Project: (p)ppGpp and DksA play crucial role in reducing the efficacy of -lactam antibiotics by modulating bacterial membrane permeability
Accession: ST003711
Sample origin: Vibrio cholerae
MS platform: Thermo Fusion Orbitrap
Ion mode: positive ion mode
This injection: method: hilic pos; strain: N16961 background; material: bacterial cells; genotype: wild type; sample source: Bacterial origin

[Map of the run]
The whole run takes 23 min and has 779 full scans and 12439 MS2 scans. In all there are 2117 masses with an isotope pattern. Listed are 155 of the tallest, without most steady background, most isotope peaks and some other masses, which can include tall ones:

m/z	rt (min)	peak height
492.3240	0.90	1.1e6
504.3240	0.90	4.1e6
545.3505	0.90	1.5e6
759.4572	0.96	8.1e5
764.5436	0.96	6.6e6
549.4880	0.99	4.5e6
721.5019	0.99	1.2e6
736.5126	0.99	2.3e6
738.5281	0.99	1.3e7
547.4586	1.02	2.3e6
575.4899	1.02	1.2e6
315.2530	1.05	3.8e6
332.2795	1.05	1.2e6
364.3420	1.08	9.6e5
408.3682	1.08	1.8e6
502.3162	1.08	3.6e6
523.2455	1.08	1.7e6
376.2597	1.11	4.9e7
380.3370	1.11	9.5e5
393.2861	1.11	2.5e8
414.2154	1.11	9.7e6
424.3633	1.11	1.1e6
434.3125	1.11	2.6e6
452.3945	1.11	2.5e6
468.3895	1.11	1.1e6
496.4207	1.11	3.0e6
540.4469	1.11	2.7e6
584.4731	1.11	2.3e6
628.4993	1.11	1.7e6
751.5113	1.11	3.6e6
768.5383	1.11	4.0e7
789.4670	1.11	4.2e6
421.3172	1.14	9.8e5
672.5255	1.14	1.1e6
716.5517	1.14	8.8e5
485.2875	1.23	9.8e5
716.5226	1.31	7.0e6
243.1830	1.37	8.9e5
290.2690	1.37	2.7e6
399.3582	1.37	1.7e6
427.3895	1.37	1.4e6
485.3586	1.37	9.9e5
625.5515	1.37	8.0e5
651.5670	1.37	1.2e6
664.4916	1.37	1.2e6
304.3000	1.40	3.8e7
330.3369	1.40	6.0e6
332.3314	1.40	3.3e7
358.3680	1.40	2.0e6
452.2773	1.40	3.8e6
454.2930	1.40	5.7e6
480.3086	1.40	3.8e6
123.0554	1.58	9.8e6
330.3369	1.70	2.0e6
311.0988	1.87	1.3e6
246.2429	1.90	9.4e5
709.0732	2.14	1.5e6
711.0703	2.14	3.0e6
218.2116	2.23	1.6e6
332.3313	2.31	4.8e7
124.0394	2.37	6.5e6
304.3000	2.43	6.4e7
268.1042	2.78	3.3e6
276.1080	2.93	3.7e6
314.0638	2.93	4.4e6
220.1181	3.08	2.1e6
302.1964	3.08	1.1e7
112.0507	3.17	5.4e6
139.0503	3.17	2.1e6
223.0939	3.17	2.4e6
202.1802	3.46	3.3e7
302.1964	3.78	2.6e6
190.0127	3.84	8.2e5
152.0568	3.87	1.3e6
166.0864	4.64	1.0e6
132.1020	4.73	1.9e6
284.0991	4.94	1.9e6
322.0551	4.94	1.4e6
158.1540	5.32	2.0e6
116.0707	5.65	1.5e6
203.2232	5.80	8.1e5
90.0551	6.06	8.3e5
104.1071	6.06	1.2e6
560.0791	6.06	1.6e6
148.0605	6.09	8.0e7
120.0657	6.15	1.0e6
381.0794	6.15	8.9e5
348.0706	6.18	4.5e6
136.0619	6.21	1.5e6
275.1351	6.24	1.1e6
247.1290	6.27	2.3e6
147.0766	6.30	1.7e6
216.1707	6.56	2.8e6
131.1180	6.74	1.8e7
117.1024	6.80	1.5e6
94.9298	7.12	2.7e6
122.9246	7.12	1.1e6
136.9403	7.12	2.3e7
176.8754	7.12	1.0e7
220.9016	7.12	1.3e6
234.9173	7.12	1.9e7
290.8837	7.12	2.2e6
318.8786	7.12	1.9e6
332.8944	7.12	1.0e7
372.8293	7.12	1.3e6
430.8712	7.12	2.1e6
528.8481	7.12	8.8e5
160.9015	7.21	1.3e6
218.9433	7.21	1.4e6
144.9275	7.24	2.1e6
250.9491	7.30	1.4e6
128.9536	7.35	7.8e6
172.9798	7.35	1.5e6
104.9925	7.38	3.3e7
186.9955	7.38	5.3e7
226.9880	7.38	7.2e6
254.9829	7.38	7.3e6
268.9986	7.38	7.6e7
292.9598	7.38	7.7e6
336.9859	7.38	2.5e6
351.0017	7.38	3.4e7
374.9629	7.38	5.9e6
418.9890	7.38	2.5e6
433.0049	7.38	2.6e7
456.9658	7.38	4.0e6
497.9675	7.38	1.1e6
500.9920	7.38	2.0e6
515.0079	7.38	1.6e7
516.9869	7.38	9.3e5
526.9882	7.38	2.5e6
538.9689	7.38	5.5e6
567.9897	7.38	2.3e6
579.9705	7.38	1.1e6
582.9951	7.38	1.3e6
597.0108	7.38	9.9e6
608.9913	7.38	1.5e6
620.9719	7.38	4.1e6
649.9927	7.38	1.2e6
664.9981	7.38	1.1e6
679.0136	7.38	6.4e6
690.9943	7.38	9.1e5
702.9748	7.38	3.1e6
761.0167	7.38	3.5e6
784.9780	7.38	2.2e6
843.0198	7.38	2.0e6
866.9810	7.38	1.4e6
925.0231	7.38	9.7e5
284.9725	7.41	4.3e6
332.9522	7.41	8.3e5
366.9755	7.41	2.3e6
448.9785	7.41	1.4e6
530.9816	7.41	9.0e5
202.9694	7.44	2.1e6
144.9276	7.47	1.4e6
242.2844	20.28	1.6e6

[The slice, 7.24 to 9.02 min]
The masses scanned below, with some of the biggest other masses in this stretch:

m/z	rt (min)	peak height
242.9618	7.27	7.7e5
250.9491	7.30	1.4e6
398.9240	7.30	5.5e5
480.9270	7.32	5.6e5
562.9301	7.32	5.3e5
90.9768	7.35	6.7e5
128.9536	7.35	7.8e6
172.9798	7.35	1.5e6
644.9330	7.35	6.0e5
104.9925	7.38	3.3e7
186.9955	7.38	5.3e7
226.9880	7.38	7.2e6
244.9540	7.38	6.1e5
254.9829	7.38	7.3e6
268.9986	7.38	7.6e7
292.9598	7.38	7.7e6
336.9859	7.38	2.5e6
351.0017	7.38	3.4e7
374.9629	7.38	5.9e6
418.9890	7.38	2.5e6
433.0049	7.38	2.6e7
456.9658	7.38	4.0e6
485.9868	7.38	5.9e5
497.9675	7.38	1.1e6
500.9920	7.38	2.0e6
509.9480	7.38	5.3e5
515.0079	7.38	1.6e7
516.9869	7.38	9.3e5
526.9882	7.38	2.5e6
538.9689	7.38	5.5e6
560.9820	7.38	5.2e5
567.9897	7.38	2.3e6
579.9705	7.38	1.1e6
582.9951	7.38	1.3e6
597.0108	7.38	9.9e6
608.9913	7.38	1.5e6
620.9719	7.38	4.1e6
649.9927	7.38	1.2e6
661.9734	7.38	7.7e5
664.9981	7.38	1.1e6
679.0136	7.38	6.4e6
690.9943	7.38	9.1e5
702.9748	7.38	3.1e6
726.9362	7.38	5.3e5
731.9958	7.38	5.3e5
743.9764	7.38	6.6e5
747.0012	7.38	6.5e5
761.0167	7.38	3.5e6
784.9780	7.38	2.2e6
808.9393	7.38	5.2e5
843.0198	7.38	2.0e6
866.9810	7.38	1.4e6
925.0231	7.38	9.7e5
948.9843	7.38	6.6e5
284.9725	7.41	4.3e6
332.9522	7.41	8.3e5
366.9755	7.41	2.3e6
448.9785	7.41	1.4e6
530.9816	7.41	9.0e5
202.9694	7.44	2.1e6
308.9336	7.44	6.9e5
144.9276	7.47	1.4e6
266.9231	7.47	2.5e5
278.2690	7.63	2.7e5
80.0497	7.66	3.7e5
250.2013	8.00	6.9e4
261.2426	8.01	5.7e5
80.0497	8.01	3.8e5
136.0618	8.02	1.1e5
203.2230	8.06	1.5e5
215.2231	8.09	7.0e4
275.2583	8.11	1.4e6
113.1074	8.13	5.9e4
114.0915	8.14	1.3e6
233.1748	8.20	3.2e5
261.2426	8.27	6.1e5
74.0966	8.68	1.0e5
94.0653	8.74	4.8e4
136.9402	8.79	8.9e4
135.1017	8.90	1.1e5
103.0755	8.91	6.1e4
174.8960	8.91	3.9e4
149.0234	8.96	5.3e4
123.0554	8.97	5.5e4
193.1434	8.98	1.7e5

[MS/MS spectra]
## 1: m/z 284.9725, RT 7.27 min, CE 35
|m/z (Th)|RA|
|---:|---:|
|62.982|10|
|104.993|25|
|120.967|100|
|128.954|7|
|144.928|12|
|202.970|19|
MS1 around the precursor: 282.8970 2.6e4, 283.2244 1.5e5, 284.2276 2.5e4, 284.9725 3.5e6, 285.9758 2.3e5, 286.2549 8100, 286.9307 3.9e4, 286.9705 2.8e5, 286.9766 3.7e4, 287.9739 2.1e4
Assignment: Reads as inorganic or metal-containing ion.

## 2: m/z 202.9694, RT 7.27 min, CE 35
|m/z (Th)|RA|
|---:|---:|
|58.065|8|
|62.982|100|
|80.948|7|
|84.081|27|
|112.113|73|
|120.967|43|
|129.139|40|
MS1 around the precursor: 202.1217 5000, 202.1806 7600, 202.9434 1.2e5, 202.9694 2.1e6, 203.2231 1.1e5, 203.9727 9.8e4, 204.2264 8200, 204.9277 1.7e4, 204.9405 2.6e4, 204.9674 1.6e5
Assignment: Reads as salt cluster ion (C4H6O4Na2K+).

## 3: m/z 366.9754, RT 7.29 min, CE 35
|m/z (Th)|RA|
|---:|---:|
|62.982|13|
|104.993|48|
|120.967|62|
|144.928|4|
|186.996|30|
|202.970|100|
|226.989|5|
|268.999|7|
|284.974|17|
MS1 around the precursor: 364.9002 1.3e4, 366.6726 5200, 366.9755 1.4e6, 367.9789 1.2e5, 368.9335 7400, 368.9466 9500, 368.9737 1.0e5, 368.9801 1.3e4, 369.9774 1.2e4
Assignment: Reads as salt cluster ion (C6H12O10PNa4+).

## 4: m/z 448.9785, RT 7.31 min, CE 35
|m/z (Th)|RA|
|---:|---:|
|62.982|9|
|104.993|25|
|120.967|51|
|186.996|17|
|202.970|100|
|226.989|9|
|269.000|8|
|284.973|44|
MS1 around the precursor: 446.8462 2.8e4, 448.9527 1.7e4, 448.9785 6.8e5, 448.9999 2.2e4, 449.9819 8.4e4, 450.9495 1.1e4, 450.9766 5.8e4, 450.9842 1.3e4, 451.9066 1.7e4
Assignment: Reads as inorganic or metal-containing ion.

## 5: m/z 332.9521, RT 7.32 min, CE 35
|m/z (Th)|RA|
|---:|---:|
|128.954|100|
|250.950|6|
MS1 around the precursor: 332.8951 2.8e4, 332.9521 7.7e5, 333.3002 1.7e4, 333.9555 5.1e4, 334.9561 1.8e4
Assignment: Reads as inorganic or metal-containing ion. A better scan would help confirm this.

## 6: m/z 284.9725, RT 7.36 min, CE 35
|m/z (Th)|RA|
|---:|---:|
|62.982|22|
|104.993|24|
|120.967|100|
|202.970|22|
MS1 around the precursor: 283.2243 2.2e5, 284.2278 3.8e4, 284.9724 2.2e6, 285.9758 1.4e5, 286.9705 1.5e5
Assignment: Reads as inorganic or metal-containing ion.

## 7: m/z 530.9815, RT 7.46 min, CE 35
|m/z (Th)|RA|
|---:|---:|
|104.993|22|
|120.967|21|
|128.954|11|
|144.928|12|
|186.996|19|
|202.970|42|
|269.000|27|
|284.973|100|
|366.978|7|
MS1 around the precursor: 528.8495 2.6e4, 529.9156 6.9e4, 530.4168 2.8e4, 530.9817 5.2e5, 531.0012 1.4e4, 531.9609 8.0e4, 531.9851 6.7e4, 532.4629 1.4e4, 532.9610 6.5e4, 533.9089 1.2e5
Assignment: Reads as inorganic or metal-containing ion.

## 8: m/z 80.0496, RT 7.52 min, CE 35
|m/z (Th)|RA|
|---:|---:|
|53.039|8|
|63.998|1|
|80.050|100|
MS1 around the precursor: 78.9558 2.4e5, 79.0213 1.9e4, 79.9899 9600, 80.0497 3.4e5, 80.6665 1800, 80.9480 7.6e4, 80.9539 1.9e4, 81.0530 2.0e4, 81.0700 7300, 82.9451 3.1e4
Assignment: Ion formula C5H6N+; adduct and structure open.
Peak formulas, by exact mass: 80.050 = C5H6N+ (precursor) | 53.039 = C4H5+ (HCN lost)

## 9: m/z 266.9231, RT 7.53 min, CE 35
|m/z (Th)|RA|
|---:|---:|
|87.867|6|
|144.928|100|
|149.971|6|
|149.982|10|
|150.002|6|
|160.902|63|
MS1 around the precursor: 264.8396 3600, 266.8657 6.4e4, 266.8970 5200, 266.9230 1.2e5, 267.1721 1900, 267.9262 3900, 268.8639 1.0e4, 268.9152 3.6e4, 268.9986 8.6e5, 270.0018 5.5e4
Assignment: Reads as inorganic or metal-containing ion.

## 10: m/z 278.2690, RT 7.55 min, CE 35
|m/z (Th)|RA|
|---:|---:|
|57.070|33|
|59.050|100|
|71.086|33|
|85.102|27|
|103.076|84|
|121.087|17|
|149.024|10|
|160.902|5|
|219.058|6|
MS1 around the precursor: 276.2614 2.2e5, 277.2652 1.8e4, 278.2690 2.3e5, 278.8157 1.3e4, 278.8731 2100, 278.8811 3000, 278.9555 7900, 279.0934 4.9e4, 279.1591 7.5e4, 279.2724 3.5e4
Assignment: Tentatively 1-[2-(2-methoxyethoxy)ethoxy]decane, CCCCCCCCCCOCCOCCOC or a related isomer (C15H32O3, [M+NH4]+). Likely class: Organooxygen compounds.
Peak formulas, by exact mass: 121.087 = C5H13O3+ | 103.076 = C5H11O2+ | 85.102 = C6H13+ | 71.086 = C5H11+ | 59.050 = C3H7O+ | 57.070 = C4H9+

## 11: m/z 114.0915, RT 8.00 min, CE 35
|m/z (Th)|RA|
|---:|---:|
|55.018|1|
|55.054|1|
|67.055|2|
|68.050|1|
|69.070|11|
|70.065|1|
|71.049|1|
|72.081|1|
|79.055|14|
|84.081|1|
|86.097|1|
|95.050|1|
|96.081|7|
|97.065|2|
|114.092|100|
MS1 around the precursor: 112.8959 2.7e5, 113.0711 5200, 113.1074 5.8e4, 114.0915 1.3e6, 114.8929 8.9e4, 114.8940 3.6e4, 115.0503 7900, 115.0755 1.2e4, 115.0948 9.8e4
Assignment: Ion formula C6H12NO+; adduct and structure open.
Peak formulas, by exact mass: 114.092 = C6H12NO+ (precursor) | 97.065 = C6H9O+ (NH3 lost) | 96.081 = C6H10N+ (H2O lost) | 86.097 = C5H12N+ (CO lost) | 84.081 = C5H10N+ (CH2O lost) | 79.055 = C6H7+ (H2O + NH3 lost) | 72.081 = C4H10N+ (C2H2O lost) | 71.049 = C4H7O+ (C2H5N lost) | 70.065 = C4H8N+ (C2H4O lost) | 69.070 = C5H9+ (CH3NO lost) | 68.050 = C4H6N+ (C2H6O lost) | 67.055 = C5H7+ (CH5NO lost) | 55.054 = C4H7+ (C2H5NO lost) | 55.018 = C3H3O+ (C3H9N lost)

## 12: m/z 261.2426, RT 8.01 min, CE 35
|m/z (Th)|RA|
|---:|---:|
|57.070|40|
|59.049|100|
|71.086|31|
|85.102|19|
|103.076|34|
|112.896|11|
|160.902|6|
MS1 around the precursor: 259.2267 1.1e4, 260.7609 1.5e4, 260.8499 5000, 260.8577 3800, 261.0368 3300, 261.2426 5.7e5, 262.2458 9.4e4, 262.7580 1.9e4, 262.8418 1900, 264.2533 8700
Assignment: Likely formula C15H32O3 ([M+H]+, ion C15H33O3+). Likely class: Organooxygen compounds.
Chance of each structure for C15H32O3 [M+H]+: 1-[2-(2-methoxyethoxy)ethoxy]decane, CCCCCCCCCCOCCOCCOC 45% | something else 55%
Peak formulas, by exact mass: 103.076 = C5H11O2+ | 85.102 = C6H13+ | 71.086 = C5H11+ | 59.049 = C3H7O+ | 57.070 = C4H9+

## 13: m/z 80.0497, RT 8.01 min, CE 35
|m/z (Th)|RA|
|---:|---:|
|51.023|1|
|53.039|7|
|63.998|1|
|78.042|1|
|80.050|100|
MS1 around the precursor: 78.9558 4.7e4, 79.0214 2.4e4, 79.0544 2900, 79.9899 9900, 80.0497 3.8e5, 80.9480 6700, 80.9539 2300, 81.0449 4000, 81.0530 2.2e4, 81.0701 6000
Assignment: Ion formula C5H6N+; adduct and structure open. Possibly formed in the source.
Peak formulas, by exact mass: 80.050 = C5H6N+ (precursor) | 53.039 = C4H5+ (HCN lost) | 51.023 = C4H3+ (CH3N lost)

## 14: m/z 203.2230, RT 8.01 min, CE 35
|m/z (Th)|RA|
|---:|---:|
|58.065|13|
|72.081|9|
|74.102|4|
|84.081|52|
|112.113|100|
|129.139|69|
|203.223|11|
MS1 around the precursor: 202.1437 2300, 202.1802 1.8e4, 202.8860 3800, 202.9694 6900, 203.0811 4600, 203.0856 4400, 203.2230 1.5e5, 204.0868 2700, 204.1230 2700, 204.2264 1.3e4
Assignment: Level 2: Spermine | C10H26N4 | [M+H]+ | NCCCNCCCCNCCCN. Compound class: Organonitrogen compounds.
Peak formulas, by exact mass: 203.223 = C10H27N4+ (precursor) | 129.139 = C7H17N2+ (*CCCCNCCCN) | 84.081 = C5H10N+ | 72.081 = C4H10N+ | 58.065 = C3H8N+

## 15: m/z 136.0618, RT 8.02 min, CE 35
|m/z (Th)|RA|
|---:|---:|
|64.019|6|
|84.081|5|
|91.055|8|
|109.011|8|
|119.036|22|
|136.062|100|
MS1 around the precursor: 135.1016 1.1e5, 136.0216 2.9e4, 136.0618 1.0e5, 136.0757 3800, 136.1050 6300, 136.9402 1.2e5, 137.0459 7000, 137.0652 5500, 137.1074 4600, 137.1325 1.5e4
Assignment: Ion formula C5H6N5+; adduct and structure open.
Peak formulas, by exact mass: 136.062 = C5H6N5+ (precursor) | 119.036 = C5H3N4+ (NH3 lost)

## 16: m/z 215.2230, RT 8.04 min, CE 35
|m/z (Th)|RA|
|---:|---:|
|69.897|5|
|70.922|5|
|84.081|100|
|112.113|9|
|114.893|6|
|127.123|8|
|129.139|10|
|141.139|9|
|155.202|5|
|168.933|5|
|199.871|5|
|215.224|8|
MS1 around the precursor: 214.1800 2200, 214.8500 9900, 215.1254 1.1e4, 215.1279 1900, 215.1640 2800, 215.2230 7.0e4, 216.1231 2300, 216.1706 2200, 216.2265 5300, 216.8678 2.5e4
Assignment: Likely formula C11H26N4 ([M+H]+, ion C11H27N4+). Likely class: Organonitrogen compounds.
Chance of each structure for C11H26N4 [M+H]+: C=NCCCNCCCCNCCCN 23% | 1,4,8,12-tetrazacyclopentadecane, C1CNCCCNCCNCCCNC1 6% | 1,4,7,11-tetrazacyclopentadecane, C1CCNCCNCCNCCCNC1 4% | something else 67%
Peak formulas, by exact mass: 215.224 = C11H27N4+ (precursor) | 141.139 = C8H17N2+ (C3H10N2 lost) | 129.139 = C7H17N2+ (C4H10N2 lost) | 127.123 = C7H15N2+ (C4H12N2 lost) | 112.113 = C7H14N+ | 84.081 = C5H10N+

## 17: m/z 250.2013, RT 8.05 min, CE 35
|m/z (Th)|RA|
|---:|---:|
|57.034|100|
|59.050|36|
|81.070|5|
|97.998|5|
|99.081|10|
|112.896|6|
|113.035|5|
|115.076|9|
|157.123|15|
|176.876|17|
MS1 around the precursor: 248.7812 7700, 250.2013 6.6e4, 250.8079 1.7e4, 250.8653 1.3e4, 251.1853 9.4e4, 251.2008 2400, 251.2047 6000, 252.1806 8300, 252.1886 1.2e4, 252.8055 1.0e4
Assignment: Ion formula probably C12H28NO4+.
Peak formulas, by exact mass: 157.123 = C9H17O2+ | 115.076 = C6H11O2+ | 99.081 = C6H11O+ | 81.070 = C6H9+ | 59.050 = C3H7O+ | 57.034 = C3H5O+

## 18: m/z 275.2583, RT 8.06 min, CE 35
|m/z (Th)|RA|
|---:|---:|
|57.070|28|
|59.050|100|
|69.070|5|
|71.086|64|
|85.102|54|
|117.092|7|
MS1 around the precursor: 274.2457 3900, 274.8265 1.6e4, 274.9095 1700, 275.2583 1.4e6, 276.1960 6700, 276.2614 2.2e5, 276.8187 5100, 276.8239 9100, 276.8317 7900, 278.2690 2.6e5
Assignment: Likely formula C16H34O3 ([M+H]+, ion C16H35O3+).
Chance of each structure for C16H34O3 [M+H]+: 1-(1-decoxypropan-2-yloxy)propan-2-ol, CCCCCCCCCCOCC(C)OCC(C)O 11% | CC(C)CCCC(C)CCOCC(C)OCC(C)O (in silico) 8% | something else 81%
Peak formulas, by exact mass: 117.092 = C6H13O2+ | 85.102 = C6H13+ | 71.086 = C5H11+ | 69.070 = C5H9+ | 59.050 = C3H7O+ | 57.070 = C4H9+

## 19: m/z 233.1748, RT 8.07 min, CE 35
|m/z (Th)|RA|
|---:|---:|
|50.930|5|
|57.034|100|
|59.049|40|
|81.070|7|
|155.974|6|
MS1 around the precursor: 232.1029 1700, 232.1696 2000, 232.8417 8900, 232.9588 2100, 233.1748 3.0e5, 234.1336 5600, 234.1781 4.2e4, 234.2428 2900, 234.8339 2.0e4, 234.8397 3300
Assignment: Ion formula C12H25O4+; adduct and structure open.
Chance of each structure: C=CCOCC(C)OCC(C)OCC(C)O as [M+H]+ 5% | Tetrapropylene glycol, CC(O)COC(C)COC(C)COC(C)CO as [M+H-H2O]+ 5% | something else 90%
Peak formulas, by exact mass: 81.070 = C6H9+ | 59.049 = C3H7O+ | 57.034 = C3H5O+

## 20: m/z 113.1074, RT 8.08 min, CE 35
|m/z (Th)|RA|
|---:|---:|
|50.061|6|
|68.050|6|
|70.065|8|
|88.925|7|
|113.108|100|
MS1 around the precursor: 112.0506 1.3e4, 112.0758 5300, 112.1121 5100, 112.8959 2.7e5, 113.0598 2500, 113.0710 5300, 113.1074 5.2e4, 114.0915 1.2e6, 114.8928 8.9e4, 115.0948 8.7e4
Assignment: Ion formula C6H13N2+; adduct and structure open.
Peak formulas, by exact mass: 113.108 = C6H13N2+ (precursor) | 70.065 = C4H8N+ (C2H5N lost) | 68.050 = C4H6N+ (C2H7N lost)

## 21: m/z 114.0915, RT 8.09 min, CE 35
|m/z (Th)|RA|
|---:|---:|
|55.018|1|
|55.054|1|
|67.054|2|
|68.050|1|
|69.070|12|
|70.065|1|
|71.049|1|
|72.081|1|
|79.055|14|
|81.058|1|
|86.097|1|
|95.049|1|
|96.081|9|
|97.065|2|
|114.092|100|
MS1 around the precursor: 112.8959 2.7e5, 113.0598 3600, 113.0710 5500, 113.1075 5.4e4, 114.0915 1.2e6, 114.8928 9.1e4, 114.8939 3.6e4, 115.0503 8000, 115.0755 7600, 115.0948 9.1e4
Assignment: Ion formula C6H12NO+; adduct and structure open.
Peak formulas, by exact mass: 114.092 = C6H12NO+ (precursor) | 97.065 = C6H9O+ (NH3 lost) | 96.081 = C6H10N+ (H2O lost) | 86.097 = C5H12N+ (CO lost) | 79.055 = C6H7+ (H2O + NH3 lost) | 72.081 = C4H10N+ (C2H2O lost) | 71.049 = C4H7O+ (C2H5N lost) | 70.065 = C4H8N+ (C2H4O lost) | 69.070 = C5H9+ (CH3NO lost) | 68.050 = C4H6N+ (C2H6O lost) | 67.054 = C5H7+ (CH5NO lost) | 55.054 = C4H7+ (C2H5NO lost) | 55.018 = C3H3O+ (C3H9N lost)

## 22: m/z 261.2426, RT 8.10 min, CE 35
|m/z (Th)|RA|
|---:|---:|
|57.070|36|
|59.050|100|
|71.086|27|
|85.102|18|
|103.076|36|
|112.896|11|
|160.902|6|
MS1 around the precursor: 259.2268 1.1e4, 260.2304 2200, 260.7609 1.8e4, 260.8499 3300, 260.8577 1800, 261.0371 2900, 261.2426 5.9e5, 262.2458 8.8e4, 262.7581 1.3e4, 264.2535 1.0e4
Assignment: Likely formula C15H32O3 ([M+H]+, ion C15H33O3+). Likely class: Organooxygen compounds.
Chance of each structure for C15H32O3 [M+H]+: 1-[2-(2-methoxyethoxy)ethoxy]decane, CCCCCCCCCCOCCOCCOC 45% | something else 55%
Peak formulas, by exact mass: 103.076 = C5H11O2+ | 85.102 = C6H13+ | 71.086 = C5H11+ | 59.050 = C3H7O+ | 57.070 = C4H9+

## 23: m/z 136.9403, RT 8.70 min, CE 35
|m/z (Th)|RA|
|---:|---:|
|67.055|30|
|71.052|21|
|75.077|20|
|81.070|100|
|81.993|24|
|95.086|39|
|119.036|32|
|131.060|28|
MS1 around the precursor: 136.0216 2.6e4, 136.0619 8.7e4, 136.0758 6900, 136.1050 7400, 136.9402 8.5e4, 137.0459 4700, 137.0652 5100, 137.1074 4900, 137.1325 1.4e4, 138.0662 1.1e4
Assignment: No confident formula. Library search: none.

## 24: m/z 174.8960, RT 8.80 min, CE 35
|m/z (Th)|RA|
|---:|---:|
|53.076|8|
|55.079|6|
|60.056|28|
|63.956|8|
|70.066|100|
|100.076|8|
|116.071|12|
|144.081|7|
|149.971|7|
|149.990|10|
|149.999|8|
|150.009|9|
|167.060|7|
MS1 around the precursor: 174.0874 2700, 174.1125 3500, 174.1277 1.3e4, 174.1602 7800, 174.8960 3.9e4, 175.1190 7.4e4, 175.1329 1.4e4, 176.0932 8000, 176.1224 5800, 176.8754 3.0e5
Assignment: No confident formula. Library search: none. The spectrum may be mixed.

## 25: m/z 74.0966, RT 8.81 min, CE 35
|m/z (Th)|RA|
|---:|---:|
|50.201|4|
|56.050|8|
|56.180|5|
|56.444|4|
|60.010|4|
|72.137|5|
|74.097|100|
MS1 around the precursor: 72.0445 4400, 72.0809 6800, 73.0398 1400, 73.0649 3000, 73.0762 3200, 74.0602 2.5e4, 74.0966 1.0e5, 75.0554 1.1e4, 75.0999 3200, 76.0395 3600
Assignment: Ion formula C4H12N+; adduct and structure open. A better scan would help confirm this.

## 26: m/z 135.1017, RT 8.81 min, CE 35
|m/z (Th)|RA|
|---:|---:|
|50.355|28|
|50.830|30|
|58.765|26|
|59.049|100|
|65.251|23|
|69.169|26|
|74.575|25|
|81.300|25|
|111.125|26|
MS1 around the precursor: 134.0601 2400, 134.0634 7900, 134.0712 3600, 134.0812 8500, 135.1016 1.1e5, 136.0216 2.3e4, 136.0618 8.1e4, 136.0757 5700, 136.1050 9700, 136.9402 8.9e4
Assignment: Ion formula C6H15O3+; adduct and structure open. A better scan would help confirm this. Much of the strong signal is not assigned to this ion.

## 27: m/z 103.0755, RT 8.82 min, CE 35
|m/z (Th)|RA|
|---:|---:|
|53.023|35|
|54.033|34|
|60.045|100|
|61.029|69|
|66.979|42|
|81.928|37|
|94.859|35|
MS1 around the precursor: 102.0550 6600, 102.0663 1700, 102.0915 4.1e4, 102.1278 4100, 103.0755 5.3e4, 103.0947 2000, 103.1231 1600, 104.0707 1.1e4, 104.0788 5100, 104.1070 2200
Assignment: Likely formula C5H10O2 ([M+H]+, ion C5H11O2+). Much of the strong signal is not assigned to this ion.

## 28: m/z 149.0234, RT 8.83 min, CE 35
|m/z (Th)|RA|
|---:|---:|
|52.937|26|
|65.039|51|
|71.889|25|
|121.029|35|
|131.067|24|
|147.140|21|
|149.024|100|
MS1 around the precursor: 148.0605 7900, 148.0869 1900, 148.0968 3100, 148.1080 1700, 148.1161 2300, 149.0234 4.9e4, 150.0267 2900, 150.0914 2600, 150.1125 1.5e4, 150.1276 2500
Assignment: Ion formula C8H5O3+; adduct and structure open.

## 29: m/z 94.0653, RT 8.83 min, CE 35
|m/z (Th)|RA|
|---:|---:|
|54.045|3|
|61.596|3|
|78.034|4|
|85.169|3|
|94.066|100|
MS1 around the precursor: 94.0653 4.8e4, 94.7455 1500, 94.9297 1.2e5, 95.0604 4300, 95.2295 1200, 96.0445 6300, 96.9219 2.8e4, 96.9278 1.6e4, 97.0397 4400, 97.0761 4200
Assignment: Ion formula C6H8N+; adduct and structure open. A better scan would help confirm this.

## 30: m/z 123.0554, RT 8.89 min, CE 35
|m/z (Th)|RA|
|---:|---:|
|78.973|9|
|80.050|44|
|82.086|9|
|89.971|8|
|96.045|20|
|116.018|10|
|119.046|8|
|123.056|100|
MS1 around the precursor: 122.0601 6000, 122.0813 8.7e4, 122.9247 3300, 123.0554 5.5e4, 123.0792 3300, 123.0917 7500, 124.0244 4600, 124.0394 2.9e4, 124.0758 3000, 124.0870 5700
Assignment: Tentatively Nicotinamide, NC(=O)c1cccnc1 (C6H6N2O, [M+H]+).
Chance of each structure for C6H6N2O [M+H]+: Nicotinamide, NC(=O)c1cccnc1 61% | Isonicotinamide, NC(=O)c1ccncc1 30% | something else 9%
Peak formulas, by exact mass: 123.056 = C6H7N2O+ (precursor) | 96.045 = C5H6NO+ (HCN lost) | 80.050 = C5H6N+ (HNCO lost)

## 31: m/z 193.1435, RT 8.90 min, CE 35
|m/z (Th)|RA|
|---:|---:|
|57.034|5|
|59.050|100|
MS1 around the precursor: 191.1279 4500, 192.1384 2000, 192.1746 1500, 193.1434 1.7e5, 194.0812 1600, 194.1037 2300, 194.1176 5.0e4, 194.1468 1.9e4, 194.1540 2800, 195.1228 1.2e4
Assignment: Likely formula C9H20O4 ([M+H]+, ion C9H21O4+).
Peak formulas, by exact mass: 59.050 = C3H7O+ | 57.034 = C3H5O+

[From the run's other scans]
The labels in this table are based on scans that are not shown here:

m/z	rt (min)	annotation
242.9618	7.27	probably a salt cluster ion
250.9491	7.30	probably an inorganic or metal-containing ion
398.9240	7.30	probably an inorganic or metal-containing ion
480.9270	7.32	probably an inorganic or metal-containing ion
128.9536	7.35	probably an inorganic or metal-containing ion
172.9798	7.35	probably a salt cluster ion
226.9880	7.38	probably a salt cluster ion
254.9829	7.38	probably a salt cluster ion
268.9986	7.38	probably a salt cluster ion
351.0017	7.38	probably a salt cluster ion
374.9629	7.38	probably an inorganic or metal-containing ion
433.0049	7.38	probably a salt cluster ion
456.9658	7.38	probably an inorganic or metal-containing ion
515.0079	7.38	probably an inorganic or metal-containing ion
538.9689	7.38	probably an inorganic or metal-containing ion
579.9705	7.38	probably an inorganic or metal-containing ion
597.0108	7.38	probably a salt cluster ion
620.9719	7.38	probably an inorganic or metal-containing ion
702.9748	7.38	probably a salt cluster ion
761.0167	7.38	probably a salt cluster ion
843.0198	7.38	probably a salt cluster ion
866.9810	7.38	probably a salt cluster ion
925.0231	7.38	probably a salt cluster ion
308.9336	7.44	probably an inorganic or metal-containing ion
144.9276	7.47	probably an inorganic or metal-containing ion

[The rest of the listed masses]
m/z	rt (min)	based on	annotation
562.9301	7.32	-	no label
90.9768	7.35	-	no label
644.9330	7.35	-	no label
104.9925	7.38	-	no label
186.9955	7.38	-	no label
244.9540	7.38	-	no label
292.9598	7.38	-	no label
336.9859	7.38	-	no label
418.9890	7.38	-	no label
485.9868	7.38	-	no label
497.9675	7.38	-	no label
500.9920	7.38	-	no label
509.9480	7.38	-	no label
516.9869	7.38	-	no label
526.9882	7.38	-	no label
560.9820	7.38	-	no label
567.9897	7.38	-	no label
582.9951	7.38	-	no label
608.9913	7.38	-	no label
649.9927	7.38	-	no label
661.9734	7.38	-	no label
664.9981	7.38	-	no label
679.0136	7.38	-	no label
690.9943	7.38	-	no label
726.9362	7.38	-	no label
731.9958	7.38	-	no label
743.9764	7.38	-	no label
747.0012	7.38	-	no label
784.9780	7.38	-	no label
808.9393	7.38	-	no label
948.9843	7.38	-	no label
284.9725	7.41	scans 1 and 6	probably an inorganic or metal-containing ion
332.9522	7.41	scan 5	probably an inorganic or metal-containing ion
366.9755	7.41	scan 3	probably a salt cluster ion
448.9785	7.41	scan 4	probably an inorganic or metal-containing ion
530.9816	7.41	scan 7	probably an inorganic or metal-containing ion
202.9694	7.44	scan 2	probably a salt cluster ion
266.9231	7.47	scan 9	probably an inorganic or metal-containing ion
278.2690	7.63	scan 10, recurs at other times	tentatively 1-[2-(2-methoxyethoxy)ethoxy]decane or an isomer, C15H32O3 [M+NH4]+, usually a lab contaminant (perhaps background, or a peak's tail)
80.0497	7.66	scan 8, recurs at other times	C5H6N+ (perhaps background, or a peak's tail)
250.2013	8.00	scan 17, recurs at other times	tentatively C12H28NO4+ (perhaps background, or a peak's tail)
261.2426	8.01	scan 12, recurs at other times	probably C15H32O3 [M+H]+ (perhaps background, or a peak's tail)
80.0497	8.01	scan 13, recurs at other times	C5H6N+ (perhaps background, or a peak's tail)
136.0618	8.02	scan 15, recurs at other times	C5H6N5+ (perhaps background, or a peak's tail)
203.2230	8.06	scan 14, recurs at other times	putatively Spermine, C10H26N4 [M+H]+ (perhaps background, or a peak's tail)
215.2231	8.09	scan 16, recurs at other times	probably C11H26N4 [M+H]+ (perhaps background, or a peak's tail)
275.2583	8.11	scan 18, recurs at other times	probably C16H34O3 [M+H]+ (perhaps background, or a peak's tail)
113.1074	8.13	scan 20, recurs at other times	C6H13N2+ (perhaps background, or a peak's tail)
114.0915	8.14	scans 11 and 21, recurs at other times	C6H12NO+ (perhaps background, or a peak's tail)
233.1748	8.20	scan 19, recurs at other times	C12H25O4+ (perhaps background, or a peak's tail)
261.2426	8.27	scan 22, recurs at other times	probably C15H32O3 [M+H]+ (perhaps background, or a peak's tail)
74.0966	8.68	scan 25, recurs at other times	probably C4H12N+ (perhaps background, or a peak's tail)
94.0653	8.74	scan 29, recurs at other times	probably C6H8N+ (perhaps background, or a peak's tail)
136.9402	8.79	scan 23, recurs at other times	no label (perhaps background, or a peak's tail)
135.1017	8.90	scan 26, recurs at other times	probably C6H15O3+ (the spectrum may be mixed) (perhaps background, or a peak's tail)
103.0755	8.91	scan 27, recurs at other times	probably C5H10O2 [M+H]+ (the spectrum may be mixed) (perhaps background, or a peak's tail)
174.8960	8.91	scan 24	no label
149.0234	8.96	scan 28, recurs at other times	probably C8H5O3+ (perhaps background, or a peak's tail)
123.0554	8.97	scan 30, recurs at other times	tentatively Nicotinamide, C6H6N2O [M+H]+ (perhaps background, or a peak's tail)
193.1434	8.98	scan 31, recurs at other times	probably C9H20O4 [M+H]+ (perhaps background, or a peak's tail)